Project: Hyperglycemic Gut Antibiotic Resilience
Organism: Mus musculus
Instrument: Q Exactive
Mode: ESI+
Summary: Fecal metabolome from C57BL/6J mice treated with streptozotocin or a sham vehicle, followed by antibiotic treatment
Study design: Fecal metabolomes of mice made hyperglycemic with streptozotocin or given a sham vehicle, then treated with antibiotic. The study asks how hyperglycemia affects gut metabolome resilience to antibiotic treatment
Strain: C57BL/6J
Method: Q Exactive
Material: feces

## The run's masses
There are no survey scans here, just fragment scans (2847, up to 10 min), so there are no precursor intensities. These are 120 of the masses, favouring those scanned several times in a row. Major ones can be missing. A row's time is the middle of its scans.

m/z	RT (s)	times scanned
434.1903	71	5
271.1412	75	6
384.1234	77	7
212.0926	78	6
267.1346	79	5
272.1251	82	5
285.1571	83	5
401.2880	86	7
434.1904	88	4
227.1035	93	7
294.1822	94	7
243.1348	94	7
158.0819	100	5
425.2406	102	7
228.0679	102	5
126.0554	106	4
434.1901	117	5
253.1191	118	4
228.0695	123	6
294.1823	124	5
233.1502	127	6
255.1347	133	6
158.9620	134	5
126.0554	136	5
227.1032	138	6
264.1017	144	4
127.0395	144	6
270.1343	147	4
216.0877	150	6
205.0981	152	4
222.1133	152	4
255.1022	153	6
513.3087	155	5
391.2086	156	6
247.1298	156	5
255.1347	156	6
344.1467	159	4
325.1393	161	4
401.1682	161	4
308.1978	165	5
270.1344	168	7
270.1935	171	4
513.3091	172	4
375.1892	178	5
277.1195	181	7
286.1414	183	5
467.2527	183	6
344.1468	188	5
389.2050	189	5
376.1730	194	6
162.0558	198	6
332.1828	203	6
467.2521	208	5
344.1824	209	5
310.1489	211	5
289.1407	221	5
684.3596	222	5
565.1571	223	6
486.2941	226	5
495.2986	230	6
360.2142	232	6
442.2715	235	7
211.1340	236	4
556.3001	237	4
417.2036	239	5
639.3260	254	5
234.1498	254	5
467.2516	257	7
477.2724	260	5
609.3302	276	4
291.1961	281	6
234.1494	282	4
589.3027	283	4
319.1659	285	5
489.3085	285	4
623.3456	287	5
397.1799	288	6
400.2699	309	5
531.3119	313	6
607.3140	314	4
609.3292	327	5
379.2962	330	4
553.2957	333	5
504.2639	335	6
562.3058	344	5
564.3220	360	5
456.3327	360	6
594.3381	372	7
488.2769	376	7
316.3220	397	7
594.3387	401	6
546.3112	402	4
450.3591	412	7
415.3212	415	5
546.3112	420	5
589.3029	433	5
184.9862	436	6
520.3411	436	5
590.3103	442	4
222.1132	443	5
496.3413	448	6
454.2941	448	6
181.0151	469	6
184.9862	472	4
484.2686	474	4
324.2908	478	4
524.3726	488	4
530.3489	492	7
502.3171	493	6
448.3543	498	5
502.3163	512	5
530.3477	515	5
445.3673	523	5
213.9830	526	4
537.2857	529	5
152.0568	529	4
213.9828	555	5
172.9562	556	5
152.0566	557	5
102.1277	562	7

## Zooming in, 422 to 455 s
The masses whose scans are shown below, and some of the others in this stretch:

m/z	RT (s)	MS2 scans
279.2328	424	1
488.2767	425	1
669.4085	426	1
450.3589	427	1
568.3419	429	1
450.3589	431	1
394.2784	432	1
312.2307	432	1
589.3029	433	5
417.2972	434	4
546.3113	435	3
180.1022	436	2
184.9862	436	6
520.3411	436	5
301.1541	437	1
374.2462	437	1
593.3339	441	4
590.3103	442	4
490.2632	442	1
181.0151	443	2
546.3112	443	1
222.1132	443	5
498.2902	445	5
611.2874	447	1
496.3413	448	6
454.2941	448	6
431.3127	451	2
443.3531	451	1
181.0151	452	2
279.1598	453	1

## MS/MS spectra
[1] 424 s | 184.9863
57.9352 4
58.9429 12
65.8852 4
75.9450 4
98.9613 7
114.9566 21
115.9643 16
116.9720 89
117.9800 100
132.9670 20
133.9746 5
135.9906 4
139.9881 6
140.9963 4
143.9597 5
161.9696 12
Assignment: Likely inorganic or metal-containing ion.

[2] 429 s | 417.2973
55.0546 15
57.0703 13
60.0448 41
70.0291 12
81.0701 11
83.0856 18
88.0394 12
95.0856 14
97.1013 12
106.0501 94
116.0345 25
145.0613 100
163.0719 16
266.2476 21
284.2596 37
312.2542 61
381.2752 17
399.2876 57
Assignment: C21H41N2O6+; most likely C21H40N2O6 as [M+H]+. No structure assigned.
Structure candidates for C21H40N2O6 [M+H]+, most likely first: CCCCCCCCCCCCCC(O)CC(=O)NCC(=O)NC(CO)C(=O)O (in silico), p=0.15; CC(C)CCCCCCCCCCC(O)CC(=O)NCC(=O)NC(CO)C(=O)O (in silico), p=0.06; not listed, p=0.79

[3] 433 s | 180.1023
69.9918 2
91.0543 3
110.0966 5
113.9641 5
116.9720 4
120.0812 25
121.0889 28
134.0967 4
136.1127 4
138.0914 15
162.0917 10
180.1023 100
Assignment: Ion formula C10H14NO2+; adduct and structure open. Likely class: Pyridines and derivatives. May be an in-source fragment.

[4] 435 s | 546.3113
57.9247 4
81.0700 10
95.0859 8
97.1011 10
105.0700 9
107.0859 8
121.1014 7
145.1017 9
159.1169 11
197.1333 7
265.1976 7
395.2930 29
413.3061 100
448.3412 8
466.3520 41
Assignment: Losses from the precursor: SO3 to 466.3520. Ion formula C27H48NO8S+; adduct and structure open.

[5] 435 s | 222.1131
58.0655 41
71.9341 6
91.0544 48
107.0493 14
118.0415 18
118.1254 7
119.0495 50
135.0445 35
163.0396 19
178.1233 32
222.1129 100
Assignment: Ion formula C12H16NO3+; adduct and structure open.

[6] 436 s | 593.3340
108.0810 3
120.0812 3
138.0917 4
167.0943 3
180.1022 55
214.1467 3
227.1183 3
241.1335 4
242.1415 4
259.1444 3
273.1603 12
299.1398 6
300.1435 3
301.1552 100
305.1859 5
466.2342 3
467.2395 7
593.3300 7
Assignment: C33H45N4O6+; most likely C33H44N4O6 as [M+H]+. No structure assigned. Likely class: Tetrapyrroles and derivatives.

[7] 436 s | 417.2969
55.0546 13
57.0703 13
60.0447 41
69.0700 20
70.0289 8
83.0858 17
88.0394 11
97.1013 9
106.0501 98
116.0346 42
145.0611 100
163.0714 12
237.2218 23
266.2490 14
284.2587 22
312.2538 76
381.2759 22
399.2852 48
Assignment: C21H41N2O6+; most likely C21H40N2O6 as [M+H]+. No structure assigned. Likely class: Carboxylic acids and derivatives.
Structure candidates for C21H40N2O6 [M+H]+, most likely first: CCCCCCCCCCCCCC(O)CC(=O)NCC(=O)NC(CO)C(=O)O (in silico), p=0.15; CC(C)CCCCCCCCCCC(O)CC(=O)NCC(=O)NC(CO)C(=O)O (in silico), p=0.06; not listed, p=0.79

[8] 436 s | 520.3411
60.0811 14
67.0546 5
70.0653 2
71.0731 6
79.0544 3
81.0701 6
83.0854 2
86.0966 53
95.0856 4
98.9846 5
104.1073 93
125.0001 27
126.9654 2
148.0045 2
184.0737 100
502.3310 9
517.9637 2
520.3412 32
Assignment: Level 3: LPC 18:2 | C26H50NO7P | [M+H]+.

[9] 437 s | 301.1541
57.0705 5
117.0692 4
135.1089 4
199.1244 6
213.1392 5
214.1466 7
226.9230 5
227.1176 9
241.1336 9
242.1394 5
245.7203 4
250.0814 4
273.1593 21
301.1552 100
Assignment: Losses from the precursor: CO to 273.1593, C2H4O2 to 241.1336. Small ions: 57.0705 C4H9+. Tentative formulas, best first: C17H21N2O3+, score 0.27.

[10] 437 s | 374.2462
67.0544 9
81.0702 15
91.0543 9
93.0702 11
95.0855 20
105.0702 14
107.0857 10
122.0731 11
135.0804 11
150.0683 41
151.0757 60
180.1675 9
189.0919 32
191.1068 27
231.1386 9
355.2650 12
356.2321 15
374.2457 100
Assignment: Small ions: 107.0857 C8H11+, 105.0702 C8H9+, 95.0855 C7H11+, 93.0702 C7H9+, 81.0702 C6H9+. Tentative formulas, best first: C21H32N3O3+, score 0.51. The first would be C21H31N3O3 as [M+H]+.

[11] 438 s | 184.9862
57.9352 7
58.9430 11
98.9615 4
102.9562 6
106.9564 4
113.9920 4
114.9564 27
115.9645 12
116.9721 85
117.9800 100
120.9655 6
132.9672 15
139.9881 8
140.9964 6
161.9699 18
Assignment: Likely inorganic or metal-containing ion.

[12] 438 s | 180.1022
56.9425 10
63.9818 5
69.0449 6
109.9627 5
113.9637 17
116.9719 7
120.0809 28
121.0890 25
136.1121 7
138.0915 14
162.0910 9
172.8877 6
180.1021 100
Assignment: Ion formula C10H14NO2+; adduct and structure open. May be an in-source fragment.

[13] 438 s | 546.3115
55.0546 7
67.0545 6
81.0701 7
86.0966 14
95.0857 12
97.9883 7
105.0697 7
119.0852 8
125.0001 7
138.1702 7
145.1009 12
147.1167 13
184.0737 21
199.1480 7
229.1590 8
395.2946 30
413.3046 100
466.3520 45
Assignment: Losses from the precursor: SO3 to 466.3520. Ion formula C27H48NO8S+; adduct and structure open.

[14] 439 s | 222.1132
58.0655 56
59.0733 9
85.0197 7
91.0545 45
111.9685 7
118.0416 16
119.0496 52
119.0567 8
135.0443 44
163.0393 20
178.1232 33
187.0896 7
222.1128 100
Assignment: Ion formula C12H16NO3+; adduct and structure open.

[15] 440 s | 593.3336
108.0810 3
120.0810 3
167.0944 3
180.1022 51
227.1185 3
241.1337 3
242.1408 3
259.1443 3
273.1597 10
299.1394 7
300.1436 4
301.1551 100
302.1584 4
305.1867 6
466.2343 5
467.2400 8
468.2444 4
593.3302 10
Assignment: C33H45N4O6+; most likely C33H44N4O6 as [M+H]+. No structure assigned. Likely class: Tetrapyrroles and derivatives.

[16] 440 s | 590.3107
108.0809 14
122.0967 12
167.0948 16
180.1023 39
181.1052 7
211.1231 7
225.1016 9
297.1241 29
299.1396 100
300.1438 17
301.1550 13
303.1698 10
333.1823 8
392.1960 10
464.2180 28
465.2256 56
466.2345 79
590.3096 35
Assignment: Small ions: 122.0967 C8H12N+, 108.0809 C7H10N+.

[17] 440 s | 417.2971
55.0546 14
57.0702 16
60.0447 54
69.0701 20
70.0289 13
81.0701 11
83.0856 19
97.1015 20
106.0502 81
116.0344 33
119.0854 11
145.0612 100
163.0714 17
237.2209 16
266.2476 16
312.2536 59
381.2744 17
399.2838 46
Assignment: C21H41N2O6+; most likely C21H40N2O6 as [M+H]+. No structure assigned. Likely class: Carboxylic acids and derivatives.
Structure candidates for C21H40N2O6 [M+H]+, most likely first: CCCCCCCCCCCCCC(O)CC(=O)NCC(=O)NC(CO)C(=O)O (in silico), p=0.15; CC(C)CCCCCCCCCCC(O)CC(=O)NCC(=O)NC(CO)C(=O)O (in silico), p=0.06; not listed, p=0.79

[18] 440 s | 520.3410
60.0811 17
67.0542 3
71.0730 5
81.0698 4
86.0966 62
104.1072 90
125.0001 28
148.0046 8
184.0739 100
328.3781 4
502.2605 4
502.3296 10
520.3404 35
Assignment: [M+H]+ of LPC 18:2, C26H50NO7P (rule-based lipid annotation).

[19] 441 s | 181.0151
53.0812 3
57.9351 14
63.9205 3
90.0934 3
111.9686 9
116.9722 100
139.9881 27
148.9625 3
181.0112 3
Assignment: Likely inorganic or metal-containing ion.

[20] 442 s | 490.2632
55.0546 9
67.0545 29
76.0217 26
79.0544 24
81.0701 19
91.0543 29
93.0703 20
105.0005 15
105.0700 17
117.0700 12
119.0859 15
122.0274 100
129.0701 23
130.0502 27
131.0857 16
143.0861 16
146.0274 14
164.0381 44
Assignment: Small ions: 130.0502 C5H8NO3+, 129.0701 C10H9+, 91.0543 C7H7+, 79.0544 C6H7+, 67.0545 C5H7+. Commonly read as 91.0543 (benzyl or tropylium), though other structures fit. Tentative formulas, best first: C27H40NO5S+, score 0.49.

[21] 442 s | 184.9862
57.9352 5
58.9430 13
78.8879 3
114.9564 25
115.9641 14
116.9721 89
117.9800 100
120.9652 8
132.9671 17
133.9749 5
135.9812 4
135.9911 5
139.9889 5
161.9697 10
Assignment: Likely inorganic or metal-containing ion.

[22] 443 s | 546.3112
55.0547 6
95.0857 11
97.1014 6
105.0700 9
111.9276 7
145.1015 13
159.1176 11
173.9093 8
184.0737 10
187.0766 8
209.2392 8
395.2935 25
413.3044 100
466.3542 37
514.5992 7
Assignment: Losses from the precursor: SO3 to 466.3542. Ion formula C27H48NO8S+; adduct and structure open.

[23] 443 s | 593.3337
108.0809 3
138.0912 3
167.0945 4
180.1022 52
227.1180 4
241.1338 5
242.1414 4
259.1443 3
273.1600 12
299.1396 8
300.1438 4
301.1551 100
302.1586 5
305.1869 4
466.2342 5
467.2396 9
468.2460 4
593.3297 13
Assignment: C33H45N4O6+; most likely C33H44N4O6 as [M+H]+. No structure assigned. Likely class: Tetrapyrroles and derivatives.

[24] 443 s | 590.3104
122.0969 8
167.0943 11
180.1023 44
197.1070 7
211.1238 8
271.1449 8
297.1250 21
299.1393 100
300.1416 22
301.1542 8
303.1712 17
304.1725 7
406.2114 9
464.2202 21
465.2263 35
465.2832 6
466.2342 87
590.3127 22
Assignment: Small ions: 122.0969 C8H12N+.

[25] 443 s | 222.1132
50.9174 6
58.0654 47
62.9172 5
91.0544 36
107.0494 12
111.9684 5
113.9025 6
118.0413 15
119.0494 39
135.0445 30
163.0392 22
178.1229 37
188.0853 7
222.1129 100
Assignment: Ion formula C12H16NO3+; adduct and structure open.

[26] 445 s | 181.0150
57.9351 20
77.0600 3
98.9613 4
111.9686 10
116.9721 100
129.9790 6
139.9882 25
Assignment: Likely inorganic or metal-containing ion.

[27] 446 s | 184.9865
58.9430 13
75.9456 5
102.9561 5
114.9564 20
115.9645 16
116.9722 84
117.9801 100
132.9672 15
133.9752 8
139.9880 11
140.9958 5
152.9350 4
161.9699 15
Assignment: Likely inorganic or metal-containing ion.

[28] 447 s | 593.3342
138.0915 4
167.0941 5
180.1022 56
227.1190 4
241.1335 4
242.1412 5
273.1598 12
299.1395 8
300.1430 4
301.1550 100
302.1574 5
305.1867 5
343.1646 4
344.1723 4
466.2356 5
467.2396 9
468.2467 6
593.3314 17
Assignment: C33H45N4O6+; most likely C33H44N4O6 as [M+H]+. No structure assigned. Likely class: Tetrapyrroles and derivatives.

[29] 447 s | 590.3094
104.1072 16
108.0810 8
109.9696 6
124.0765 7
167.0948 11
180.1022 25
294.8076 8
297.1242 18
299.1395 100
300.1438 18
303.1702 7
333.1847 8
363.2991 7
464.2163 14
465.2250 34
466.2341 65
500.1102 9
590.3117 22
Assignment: Best ion formula, uncertain: C33H41N4O6+. The selected precursor is its M+1 isotope peak.

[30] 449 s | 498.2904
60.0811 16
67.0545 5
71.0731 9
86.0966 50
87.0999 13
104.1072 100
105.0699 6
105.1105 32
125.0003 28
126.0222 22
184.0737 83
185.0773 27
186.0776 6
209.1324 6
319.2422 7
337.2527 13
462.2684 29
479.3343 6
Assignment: Losses from the precursor: 2 H2O to 462.2684. Small ions: 105.0699 C8H9+, 104.1072 C5H14NO+, 86.0966 C5H12N+, 67.0545 C5H7+, 60.0811 C3H10N+. Commonly read as 104.1072 (choline), though other structures fit.

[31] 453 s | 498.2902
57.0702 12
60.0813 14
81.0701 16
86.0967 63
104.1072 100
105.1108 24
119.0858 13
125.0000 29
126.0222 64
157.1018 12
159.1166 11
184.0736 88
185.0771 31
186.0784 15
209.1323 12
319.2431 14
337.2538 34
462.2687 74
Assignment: Losses from the precursor: 2 H2O to 462.2687. Small ions: 119.0858 C9H11+, 104.1072 C5H14NO+, 86.0967 C5H12N+, 81.0701 C6H9+, 60.0813 C3H10N+. Commonly read as 104.1072 (choline), though other structures fit.

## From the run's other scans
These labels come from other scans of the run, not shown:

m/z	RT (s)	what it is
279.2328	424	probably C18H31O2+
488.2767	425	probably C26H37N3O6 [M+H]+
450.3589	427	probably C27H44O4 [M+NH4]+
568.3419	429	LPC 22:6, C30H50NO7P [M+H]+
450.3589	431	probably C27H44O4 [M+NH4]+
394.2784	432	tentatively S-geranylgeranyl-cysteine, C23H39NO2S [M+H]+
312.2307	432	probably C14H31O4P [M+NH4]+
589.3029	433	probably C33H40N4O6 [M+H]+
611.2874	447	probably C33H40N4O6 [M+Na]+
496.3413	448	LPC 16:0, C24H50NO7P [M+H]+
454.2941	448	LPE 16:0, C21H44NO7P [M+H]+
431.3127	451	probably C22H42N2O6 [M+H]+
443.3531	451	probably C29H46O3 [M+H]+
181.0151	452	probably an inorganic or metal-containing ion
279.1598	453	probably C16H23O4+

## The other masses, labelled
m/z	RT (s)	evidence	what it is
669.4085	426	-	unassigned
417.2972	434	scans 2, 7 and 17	probably C21H40N2O6 [M+H]+
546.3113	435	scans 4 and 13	probably C27H48NO8S+
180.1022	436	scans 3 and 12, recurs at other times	C10H14NO2+ (perhaps background, or a peak's tail)
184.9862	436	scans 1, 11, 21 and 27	probably an inorganic or metal-containing ion
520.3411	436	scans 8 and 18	LPC 18:2, C26H50NO7P [M+H]+
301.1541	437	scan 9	unassigned
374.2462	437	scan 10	unassigned
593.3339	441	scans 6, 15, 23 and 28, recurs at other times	probably C33H44N4O6 [M+H]+ (perhaps background, or a peak's tail)
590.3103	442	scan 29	perhaps an isotope peak of C33H41N4O6+
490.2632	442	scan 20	unassigned
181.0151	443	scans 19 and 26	probably an inorganic or metal-containing ion
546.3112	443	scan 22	probably C27H48NO8S+
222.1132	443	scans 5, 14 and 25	C12H16NO3+
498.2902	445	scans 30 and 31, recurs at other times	unassigned (perhaps background, or a peak's tail)